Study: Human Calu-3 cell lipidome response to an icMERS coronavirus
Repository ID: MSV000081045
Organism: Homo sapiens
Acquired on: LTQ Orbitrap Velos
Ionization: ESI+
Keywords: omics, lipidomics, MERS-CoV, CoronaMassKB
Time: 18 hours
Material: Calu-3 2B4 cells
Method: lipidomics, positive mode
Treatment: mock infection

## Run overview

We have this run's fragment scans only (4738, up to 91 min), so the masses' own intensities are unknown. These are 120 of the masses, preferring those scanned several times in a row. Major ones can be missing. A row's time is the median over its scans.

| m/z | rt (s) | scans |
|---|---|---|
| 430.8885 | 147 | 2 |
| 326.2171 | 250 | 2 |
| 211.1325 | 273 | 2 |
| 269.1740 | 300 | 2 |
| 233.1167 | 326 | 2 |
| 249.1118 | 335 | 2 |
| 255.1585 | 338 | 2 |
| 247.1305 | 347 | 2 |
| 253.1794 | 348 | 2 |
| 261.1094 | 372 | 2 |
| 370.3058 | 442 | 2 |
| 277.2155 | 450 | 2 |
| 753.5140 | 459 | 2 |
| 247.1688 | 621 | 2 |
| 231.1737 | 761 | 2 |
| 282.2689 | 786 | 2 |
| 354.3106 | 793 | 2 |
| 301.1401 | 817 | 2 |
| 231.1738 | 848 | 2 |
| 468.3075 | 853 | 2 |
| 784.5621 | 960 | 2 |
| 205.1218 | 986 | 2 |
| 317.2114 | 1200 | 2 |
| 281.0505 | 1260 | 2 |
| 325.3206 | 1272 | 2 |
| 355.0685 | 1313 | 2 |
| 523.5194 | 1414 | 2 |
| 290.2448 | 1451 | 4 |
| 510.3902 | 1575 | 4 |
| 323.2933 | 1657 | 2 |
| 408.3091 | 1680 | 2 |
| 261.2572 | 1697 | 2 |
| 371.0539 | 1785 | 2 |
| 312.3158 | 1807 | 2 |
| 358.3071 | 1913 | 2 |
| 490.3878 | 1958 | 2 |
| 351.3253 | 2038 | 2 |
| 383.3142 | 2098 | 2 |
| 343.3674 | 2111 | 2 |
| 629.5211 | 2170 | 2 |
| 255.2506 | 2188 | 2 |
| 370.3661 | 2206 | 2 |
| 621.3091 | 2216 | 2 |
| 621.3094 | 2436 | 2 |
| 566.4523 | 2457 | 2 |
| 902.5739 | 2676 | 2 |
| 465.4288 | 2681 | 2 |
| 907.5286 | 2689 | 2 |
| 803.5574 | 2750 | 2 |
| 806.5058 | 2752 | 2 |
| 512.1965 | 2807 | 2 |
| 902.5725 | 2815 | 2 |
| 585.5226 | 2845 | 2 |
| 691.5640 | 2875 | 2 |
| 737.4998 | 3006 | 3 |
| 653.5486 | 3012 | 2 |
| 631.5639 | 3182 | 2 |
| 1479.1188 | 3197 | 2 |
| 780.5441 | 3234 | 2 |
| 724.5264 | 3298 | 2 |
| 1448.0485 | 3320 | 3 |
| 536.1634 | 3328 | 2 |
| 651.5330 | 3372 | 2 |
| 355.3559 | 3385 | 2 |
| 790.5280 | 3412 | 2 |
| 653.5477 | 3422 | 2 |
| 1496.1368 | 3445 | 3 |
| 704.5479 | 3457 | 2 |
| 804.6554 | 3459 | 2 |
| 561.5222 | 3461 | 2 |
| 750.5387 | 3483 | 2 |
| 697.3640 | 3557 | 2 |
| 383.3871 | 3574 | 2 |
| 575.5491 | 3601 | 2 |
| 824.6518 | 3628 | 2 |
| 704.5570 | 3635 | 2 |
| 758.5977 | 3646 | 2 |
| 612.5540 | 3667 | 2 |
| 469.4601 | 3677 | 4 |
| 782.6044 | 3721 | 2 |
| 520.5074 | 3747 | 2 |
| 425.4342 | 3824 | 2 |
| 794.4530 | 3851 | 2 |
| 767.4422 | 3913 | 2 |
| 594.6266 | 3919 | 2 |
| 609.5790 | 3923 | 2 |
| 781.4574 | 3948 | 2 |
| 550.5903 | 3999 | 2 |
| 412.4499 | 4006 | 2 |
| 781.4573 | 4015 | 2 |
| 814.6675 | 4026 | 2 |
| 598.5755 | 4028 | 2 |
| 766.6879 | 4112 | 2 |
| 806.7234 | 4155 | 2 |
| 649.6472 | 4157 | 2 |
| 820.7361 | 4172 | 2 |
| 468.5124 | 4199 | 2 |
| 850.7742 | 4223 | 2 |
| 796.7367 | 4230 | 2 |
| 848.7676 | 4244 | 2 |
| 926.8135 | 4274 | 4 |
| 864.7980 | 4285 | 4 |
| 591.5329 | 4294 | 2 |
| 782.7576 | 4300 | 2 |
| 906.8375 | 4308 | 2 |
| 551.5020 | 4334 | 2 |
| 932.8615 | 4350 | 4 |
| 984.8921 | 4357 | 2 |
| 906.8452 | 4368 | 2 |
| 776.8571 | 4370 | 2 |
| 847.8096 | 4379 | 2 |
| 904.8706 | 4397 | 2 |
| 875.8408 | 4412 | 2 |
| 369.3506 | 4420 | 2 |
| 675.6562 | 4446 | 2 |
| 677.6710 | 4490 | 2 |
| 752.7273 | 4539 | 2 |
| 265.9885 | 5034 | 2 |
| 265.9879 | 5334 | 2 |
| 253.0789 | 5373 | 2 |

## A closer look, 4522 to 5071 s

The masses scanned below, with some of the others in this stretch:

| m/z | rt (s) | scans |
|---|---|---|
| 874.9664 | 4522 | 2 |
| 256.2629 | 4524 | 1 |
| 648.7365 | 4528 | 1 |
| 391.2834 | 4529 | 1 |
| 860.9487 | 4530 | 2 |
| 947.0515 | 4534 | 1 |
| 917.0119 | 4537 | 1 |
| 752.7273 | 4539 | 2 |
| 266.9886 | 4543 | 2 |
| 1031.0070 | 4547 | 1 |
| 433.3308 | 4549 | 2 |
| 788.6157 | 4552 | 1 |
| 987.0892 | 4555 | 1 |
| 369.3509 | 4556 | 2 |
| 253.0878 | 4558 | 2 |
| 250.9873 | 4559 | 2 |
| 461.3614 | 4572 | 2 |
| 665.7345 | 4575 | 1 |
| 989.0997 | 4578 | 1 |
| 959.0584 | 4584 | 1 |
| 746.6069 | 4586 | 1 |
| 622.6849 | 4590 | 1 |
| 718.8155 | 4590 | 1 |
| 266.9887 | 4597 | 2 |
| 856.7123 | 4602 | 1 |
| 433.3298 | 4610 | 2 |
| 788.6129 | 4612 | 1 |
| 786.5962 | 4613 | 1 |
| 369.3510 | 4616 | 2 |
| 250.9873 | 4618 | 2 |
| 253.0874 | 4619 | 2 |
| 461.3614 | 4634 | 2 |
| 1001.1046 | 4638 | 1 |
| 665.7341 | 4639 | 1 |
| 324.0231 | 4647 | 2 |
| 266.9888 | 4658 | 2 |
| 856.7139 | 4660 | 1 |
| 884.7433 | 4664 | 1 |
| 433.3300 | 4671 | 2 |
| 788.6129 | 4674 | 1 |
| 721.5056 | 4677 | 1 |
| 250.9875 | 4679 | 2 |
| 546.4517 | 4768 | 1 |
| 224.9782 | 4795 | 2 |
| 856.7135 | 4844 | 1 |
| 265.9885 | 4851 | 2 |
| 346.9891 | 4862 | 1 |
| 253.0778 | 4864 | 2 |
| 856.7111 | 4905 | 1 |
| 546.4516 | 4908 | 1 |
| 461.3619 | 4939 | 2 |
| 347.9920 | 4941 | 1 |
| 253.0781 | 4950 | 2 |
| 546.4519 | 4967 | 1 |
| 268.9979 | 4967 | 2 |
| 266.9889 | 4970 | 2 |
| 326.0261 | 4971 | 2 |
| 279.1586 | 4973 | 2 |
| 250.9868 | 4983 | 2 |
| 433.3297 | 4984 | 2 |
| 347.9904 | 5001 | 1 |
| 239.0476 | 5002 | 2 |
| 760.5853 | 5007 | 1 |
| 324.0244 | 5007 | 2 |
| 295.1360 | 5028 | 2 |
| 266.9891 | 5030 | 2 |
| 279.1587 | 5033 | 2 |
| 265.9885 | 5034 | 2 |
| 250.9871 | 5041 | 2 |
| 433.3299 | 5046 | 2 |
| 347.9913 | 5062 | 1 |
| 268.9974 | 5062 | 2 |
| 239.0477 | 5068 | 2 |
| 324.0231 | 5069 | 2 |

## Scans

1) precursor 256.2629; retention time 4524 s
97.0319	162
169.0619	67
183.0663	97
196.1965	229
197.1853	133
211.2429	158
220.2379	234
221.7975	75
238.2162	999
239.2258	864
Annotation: Tentative composition C16H34NO+. Much of the strong signal is not assigned to this ion.

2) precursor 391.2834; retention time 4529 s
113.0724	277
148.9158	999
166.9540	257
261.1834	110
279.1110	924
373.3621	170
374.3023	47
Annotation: Tentative composition C24H39O4+. This scan alone may not settle the call. Much of the strong signal is not assigned to this ion.

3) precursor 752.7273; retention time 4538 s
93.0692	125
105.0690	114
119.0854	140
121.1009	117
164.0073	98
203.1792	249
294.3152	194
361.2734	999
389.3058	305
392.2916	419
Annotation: Tentative composition C51H94NO2+. This scan alone may not settle the call.

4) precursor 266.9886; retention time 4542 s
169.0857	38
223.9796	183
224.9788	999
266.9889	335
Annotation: Reads as inorganic or metal-containing ion. Confidence 0.80.

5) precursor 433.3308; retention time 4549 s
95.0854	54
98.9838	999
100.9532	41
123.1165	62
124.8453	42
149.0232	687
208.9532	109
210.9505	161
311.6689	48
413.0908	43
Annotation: Tentative composition C27H45O4+.

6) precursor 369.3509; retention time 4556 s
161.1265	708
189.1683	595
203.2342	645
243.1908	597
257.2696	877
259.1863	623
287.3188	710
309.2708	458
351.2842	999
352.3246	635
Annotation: The ion is C27H45+. This scan alone may not settle the call. Much of the strong signal is not assigned to this ion.

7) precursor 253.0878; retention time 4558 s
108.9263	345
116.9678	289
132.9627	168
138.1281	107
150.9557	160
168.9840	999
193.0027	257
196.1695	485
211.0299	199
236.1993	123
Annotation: Not annotated.

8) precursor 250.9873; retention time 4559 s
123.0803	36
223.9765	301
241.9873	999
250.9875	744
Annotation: Reads as inorganic or metal-containing ion. Confidence 0.80.

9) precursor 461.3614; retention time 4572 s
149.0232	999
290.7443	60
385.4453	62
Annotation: Likely formula C29H48O4 ([M+H]+, ion C29H49O4+). Confidence 0.75. Class: Benzene and substituted derivatives.
Peak formulas, by exact mass: 149.0232 C8H5O3+
Possible structures for C29H48O4 [M+H]+ (probability): 35% 1-O-decyl 2-O-undecyl benzene-1,2-dicarboxylate, CCCCCCCCCCCOC(=O)c1ccccc1C(=O)OCCCCCCCCCC; 5% 1-O-decyl 2-O-(9-methyldecyl) benzene-1,2-dicarboxylate, CCCCCCCCCCOC(=O)c1ccccc1C(=O)OCCCCCCCCC(C)C; 4% CCCCCCCCCCCCCCOC(=O)c1ccccc1C(=O)OC(C)CCC(C)C; 3% 2-O-(8-methylnonyl) 1-O-undecyl benzene-1,2-dicarboxylate, CCCCCCCCCCCOC(=O)c1ccccc1C(=O)OCCCCCCCC(C)C; 53% other

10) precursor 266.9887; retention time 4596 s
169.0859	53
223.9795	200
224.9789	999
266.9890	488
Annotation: Reads as inorganic or metal-containing ion. Confidence 0.80.

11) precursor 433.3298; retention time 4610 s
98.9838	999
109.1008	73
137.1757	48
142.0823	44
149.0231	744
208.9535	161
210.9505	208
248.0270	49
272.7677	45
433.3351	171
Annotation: Tentative composition C27H45O4+.

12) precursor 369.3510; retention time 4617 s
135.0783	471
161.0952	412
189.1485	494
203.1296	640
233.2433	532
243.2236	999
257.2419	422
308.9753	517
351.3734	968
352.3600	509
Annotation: The ion is C27H45+. This scan alone may not settle the call. Much of the strong signal is not assigned to this ion.

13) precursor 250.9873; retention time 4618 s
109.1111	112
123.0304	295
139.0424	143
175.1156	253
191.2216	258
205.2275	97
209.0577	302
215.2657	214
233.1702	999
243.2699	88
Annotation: Reads as inorganic or metal-containing ion. This scan alone may not settle the call. Confidence 0.78.

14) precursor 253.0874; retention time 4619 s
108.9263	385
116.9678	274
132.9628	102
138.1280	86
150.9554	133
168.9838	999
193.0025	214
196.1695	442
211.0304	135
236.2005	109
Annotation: No confident match or formula.

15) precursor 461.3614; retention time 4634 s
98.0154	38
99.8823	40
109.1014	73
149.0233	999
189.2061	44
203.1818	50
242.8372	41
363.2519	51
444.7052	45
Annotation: Tentative composition C29H49O4+. Confidence 0.82. Class: Benzene and substituted derivatives.
Peak formulas, by exact mass: 363.2519 C22H35O4+ (C7H14 lost); 149.0233 C8H5O3+; 109.1014 C8H13+
Possible structures for C29H48O4 [M+H]+ (probability): 17% 1-O-decyl 2-O-undecyl benzene-1,2-dicarboxylate, CCCCCCCCCCCOC(=O)c1ccccc1C(=O)OCCCCCCCCCC; 8% 2-O-heptan-4-yl 1-O-tetradecyl benzene-1,2-dicarboxylate, CCCCCCCCCCCCCCOC(=O)c1ccccc1C(=O)OC(CCC)CCC; 7% 1-O-decyl 2-O-(9-methyldecyl) benzene-1,2-dicarboxylate, CCCCCCCCCCOC(=O)c1ccccc1C(=O)OCCCCCCCCC(C)C; 5% 2-O-heptan-3-yl 1-O-tetradecyl benzene-1,2-dicarboxylate, CCCCCCCCCCCCCCOC(=O)c1ccccc1C(=O)OC(CC)CCCC; 5% CCCCCCCCCCCCCCOC(=O)c1ccccc1C(=O)OC(C(C)C)C(C)C; 58% other

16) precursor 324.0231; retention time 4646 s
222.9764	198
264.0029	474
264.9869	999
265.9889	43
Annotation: Neutral losses: C2H4O2 to 264.0029. Candidate ion formulas, none certain: C11H12NNaO7P+ 0.12; C6H16NO10P2+ 0.09.

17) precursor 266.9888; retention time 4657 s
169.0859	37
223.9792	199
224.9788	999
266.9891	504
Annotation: Reads as inorganic or metal-containing ion. Confidence 0.80.

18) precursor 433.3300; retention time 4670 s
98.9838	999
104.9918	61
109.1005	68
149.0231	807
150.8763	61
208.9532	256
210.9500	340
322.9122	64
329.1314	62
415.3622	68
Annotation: Tentative composition C27H45O4+. This scan alone may not settle the call.

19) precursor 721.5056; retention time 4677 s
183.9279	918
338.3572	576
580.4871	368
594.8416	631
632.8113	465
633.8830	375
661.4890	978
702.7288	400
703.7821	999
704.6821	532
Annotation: Neutral losses: C2H8NO4P to 580.4871.

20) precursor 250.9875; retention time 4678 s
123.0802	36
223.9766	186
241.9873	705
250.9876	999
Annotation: Reads as inorganic or metal-containing ion. Confidence 0.80.

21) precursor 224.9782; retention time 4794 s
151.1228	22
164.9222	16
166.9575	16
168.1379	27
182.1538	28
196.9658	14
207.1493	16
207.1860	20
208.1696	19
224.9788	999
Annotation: Unknown.

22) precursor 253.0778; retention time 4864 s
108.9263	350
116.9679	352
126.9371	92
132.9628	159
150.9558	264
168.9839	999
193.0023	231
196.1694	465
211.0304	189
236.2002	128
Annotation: Neutral losses: C3H6 to 211.0304.

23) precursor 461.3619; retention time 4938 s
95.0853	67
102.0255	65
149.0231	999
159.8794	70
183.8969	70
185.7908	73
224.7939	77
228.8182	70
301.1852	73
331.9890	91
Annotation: Tentative composition C29H49O4+. Confidence 0.55.
Peak formulas, by exact mass: 149.0231 C8H5O3+; 95.0853 C7H11+
Possible structures for C29H48O4 [M+H]+ (probability): 13% 1-O-decyl 2-O-undecyl benzene-1,2-dicarboxylate, CCCCCCCCCCCOC(=O)c1ccccc1C(=O)OCCCCCCCCCC; 5% 1-O-decyl 2-O-(9-methyldecyl) benzene-1,2-dicarboxylate, CCCCCCCCCCOC(=O)c1ccccc1C(=O)OCCCCCCCCC(C)C; 4% 1-O-hexadecyl 2-O-(3-methylbutyl) benzene-1,2-dicarboxylate, CCCCCCCCCCCCCCCCOC(=O)c1ccccc1C(=O)OCCC(C)C; 3% 2-O-(8-methylnonyl) 1-O-undecyl benzene-1,2-dicarboxylate, CCCCCCCCCCCOC(=O)c1ccccc1C(=O)OCCCCCCCC(C)C; 75% other

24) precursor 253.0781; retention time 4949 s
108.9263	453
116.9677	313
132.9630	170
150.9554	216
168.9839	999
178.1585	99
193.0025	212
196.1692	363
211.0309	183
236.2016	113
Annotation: Neutral losses: C3H6 to 211.0309.

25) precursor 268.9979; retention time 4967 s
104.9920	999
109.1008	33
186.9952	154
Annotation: Likely salt cluster ion: C6H9O6Na4+. Confidence 0.97.

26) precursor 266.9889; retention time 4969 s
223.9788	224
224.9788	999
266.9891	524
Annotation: Reads as inorganic or metal-containing ion. Confidence 0.80.

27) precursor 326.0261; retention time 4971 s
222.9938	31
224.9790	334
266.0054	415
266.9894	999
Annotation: Neutral losses: C2H4O2 to 266.0054. Candidate ion formulas, none certain: C12H12N3O4S2+ 0.20.

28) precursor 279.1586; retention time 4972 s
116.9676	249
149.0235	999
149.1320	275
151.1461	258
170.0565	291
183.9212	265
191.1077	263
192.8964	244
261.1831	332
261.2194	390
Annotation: Likely formula C16H22O4 ([M+H]+, ion C16H23O4+).

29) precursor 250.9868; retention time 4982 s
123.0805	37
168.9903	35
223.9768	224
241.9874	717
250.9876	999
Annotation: Reads as inorganic or metal-containing ion. Confidence 0.80.

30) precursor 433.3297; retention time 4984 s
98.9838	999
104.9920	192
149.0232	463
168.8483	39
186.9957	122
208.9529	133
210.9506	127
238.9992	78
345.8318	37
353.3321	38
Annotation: Tentative composition C27H45O4+. This scan alone may not settle the call. Much of the strong signal is not assigned to this ion.

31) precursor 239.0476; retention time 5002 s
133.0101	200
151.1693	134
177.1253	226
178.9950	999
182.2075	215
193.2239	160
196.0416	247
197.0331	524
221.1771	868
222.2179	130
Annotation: Reads as inorganic or metal-containing ion. This scan alone may not settle the call. Confidence 0.78.

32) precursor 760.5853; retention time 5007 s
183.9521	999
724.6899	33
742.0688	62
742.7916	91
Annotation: The ion is C42H83NO8P+. This scan alone may not settle the call. Much of the strong signal is not assigned to this ion.

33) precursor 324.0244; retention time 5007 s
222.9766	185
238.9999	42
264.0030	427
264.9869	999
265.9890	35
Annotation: Neutral losses: C2H4O2 to 264.0030. Candidate ion formulas, none certain: C8H16KNO8P+ 0.19.

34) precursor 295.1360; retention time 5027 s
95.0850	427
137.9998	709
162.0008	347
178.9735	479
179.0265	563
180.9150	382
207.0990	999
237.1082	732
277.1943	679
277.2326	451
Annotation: Fragments with one fitting formula: 95.0850 C7H11+.

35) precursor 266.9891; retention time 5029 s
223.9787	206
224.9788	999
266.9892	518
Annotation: Reads as inorganic or metal-containing ion. Confidence 0.80.

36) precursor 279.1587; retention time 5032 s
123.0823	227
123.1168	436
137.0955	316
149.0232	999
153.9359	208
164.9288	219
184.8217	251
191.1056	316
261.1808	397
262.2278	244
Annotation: Likely formula C16H22O4 ([M+H]+, ion C16H23O4+). Confidence 0.74. Class: Benzene and substituted derivatives.
Peak formulas, by exact mass: 191.1056 C12H15O2+ (C4H8O2 lost); 149.0232 C8H5O3+ (C8H18O lost); 137.0955 C9H13O+ (C7H10O3 lost); 123.1168 C9H15+ (C7H8O4 lost)
Possible structures for C16H22O4 [M+H]+ (probability): 30% Dibutyl phthalate, CCCCOC(=O)c1ccccc1C(=O)OCCCC; 3% Diisobutyl phthalate, CC(C)COC(=O)c1ccccc1C(=O)OCC(C)C; 3% Octyl hydrogen phthalate, CCCCCCCCOC(=O)c1ccccc1C(=O)O; 64% other

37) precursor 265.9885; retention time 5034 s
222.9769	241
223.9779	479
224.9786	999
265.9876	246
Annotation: Reads as inorganic or metal-containing ion. Confidence 0.80.

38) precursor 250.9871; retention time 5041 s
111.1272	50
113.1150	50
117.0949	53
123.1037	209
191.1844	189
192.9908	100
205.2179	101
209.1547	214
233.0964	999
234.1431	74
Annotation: Reads as inorganic or metal-containing ion. This scan alone may not settle the call. Confidence 0.78.

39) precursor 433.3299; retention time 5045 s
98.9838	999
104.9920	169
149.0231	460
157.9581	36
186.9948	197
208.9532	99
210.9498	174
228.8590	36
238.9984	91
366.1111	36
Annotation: Tentative composition C27H45O4+. This scan alone may not settle the call. Much of the strong signal is not assigned to this ion.

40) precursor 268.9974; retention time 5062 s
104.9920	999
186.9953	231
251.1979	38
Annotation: Likely salt cluster ion: C6H9O6Na4+. Confidence 0.97.

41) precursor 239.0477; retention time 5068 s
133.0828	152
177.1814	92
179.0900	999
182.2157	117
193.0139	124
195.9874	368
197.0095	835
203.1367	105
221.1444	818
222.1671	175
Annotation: Reads as inorganic or metal-containing ion. This scan alone may not settle the call. Confidence 0.76.

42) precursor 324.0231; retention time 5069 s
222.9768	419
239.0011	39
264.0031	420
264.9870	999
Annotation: Neutral losses: C2H4O2 to 264.0031. Candidate ion formulas, none certain: C11H12NNaO7P+ 0.37.

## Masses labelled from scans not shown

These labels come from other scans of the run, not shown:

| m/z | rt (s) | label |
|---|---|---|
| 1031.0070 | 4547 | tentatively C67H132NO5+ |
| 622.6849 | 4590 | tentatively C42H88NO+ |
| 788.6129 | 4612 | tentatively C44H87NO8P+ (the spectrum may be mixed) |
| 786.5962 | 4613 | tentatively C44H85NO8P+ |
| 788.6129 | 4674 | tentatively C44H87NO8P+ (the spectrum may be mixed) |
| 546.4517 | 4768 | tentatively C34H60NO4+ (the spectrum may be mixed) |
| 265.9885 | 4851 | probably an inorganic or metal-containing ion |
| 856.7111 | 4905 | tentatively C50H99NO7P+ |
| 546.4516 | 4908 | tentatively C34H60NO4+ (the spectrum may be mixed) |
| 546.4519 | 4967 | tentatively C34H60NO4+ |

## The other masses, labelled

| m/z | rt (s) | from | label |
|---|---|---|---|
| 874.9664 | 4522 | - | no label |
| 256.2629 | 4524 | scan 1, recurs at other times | tentatively C16H34NO+ (the spectrum may be mixed) (perhaps background, or a peak's tail) |
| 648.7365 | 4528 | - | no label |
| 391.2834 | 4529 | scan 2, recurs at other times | tentatively C24H39O4+ (the spectrum may be mixed) (perhaps background, or a peak's tail) |
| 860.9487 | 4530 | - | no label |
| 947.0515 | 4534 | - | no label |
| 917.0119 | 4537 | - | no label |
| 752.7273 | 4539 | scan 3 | tentatively C51H94NO2+ |
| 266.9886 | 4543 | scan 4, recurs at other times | probably an inorganic or metal-containing ion (perhaps background, or a peak's tail) |
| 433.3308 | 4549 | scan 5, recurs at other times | tentatively C27H45O4+ (perhaps background, or a peak's tail) |
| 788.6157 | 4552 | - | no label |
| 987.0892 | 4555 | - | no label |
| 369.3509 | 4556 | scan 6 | probably C27H45+ (the spectrum may be mixed) |
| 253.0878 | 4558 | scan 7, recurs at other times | no label (perhaps background, or a peak's tail) |
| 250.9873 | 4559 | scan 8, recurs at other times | probably an inorganic or metal-containing ion (perhaps background, or a peak's tail) |
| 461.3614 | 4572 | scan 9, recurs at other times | probably C29H48O4 [M+H]+ (perhaps background, or a peak's tail) |
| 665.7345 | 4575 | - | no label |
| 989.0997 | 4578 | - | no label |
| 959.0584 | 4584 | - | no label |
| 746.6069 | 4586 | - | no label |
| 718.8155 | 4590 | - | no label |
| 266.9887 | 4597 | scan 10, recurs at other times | probably an inorganic or metal-containing ion (perhaps background, or a peak's tail) |
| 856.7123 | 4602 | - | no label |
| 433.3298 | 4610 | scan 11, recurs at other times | tentatively C27H45O4+ (perhaps background, or a peak's tail) |
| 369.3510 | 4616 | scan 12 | probably C27H45+ (the spectrum may be mixed) |
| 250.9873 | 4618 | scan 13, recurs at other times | probably an inorganic or metal-containing ion (perhaps background, or a peak's tail) |
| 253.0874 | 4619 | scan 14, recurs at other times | no label (perhaps background, or a peak's tail) |
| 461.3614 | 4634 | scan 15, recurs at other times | tentatively C29H49O4+ (perhaps background, or a peak's tail) |
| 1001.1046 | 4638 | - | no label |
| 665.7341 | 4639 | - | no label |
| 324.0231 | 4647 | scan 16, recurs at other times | no label (perhaps background, or a peak's tail) |
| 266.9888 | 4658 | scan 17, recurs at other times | probably an inorganic or metal-containing ion (perhaps background, or a peak's tail) |
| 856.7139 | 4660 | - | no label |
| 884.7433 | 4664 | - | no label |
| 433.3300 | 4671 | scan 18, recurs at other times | tentatively C27H45O4+ (perhaps background, or a peak's tail) |
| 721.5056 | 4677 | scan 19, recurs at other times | no label (perhaps background, or a peak's tail) |
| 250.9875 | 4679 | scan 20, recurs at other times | probably an inorganic or metal-containing ion (perhaps background, or a peak's tail) |
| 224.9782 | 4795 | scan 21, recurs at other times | no label (perhaps background, or a peak's tail) |
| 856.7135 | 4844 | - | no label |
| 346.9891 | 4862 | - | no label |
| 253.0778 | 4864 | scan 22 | no label |
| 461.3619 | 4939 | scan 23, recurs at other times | tentatively C29H49O4+ (perhaps background, or a peak's tail) |
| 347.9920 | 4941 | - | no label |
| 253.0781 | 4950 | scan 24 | no label |
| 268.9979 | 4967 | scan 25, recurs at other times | probably a salt cluster ion (perhaps background, or a peak's tail) |
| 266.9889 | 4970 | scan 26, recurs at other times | probably an inorganic or metal-containing ion (perhaps background, or a peak's tail) |
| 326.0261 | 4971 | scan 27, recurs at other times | no label (perhaps background, or a peak's tail) |
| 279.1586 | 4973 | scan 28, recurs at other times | probably C16H22O4 [M+H]+ (perhaps background, or a peak's tail) |
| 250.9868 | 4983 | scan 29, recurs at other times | probably an inorganic or metal-containing ion (perhaps background, or a peak's tail) |
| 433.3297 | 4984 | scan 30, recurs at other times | tentatively C27H45O4+ (the spectrum may be mixed) (perhaps background, or a peak's tail) |
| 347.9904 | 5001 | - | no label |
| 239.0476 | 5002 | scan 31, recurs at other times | probably an inorganic or metal-containing ion (perhaps background, or a peak's tail) |
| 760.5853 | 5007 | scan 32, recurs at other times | probably C42H83NO8P+ (the spectrum may be mixed) (perhaps background, or a peak's tail) |
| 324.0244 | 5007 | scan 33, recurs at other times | no label (perhaps background, or a peak's tail) |
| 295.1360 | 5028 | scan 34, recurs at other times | no label (perhaps background, or a peak's tail) |
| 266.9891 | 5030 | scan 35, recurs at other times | probably an inorganic or metal-containing ion (perhaps background, or a peak's tail) |
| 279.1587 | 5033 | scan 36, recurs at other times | probably C16H22O4 [M+H]+ (perhaps background, or a peak's tail) |
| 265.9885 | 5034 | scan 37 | probably an inorganic or metal-containing ion |
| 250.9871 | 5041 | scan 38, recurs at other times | probably an inorganic or metal-containing ion (perhaps background, or a peak's tail) |
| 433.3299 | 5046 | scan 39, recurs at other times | tentatively C27H45O4+ (the spectrum may be mixed) (perhaps background, or a peak's tail) |
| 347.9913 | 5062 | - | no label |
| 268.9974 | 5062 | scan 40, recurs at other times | probably a salt cluster ion (perhaps background, or a peak's tail) |
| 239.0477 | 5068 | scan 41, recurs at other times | probably an inorganic or metal-containing ion (perhaps background, or a peak's tail) |
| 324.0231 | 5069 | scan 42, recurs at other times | no label (perhaps background, or a peak's tail) |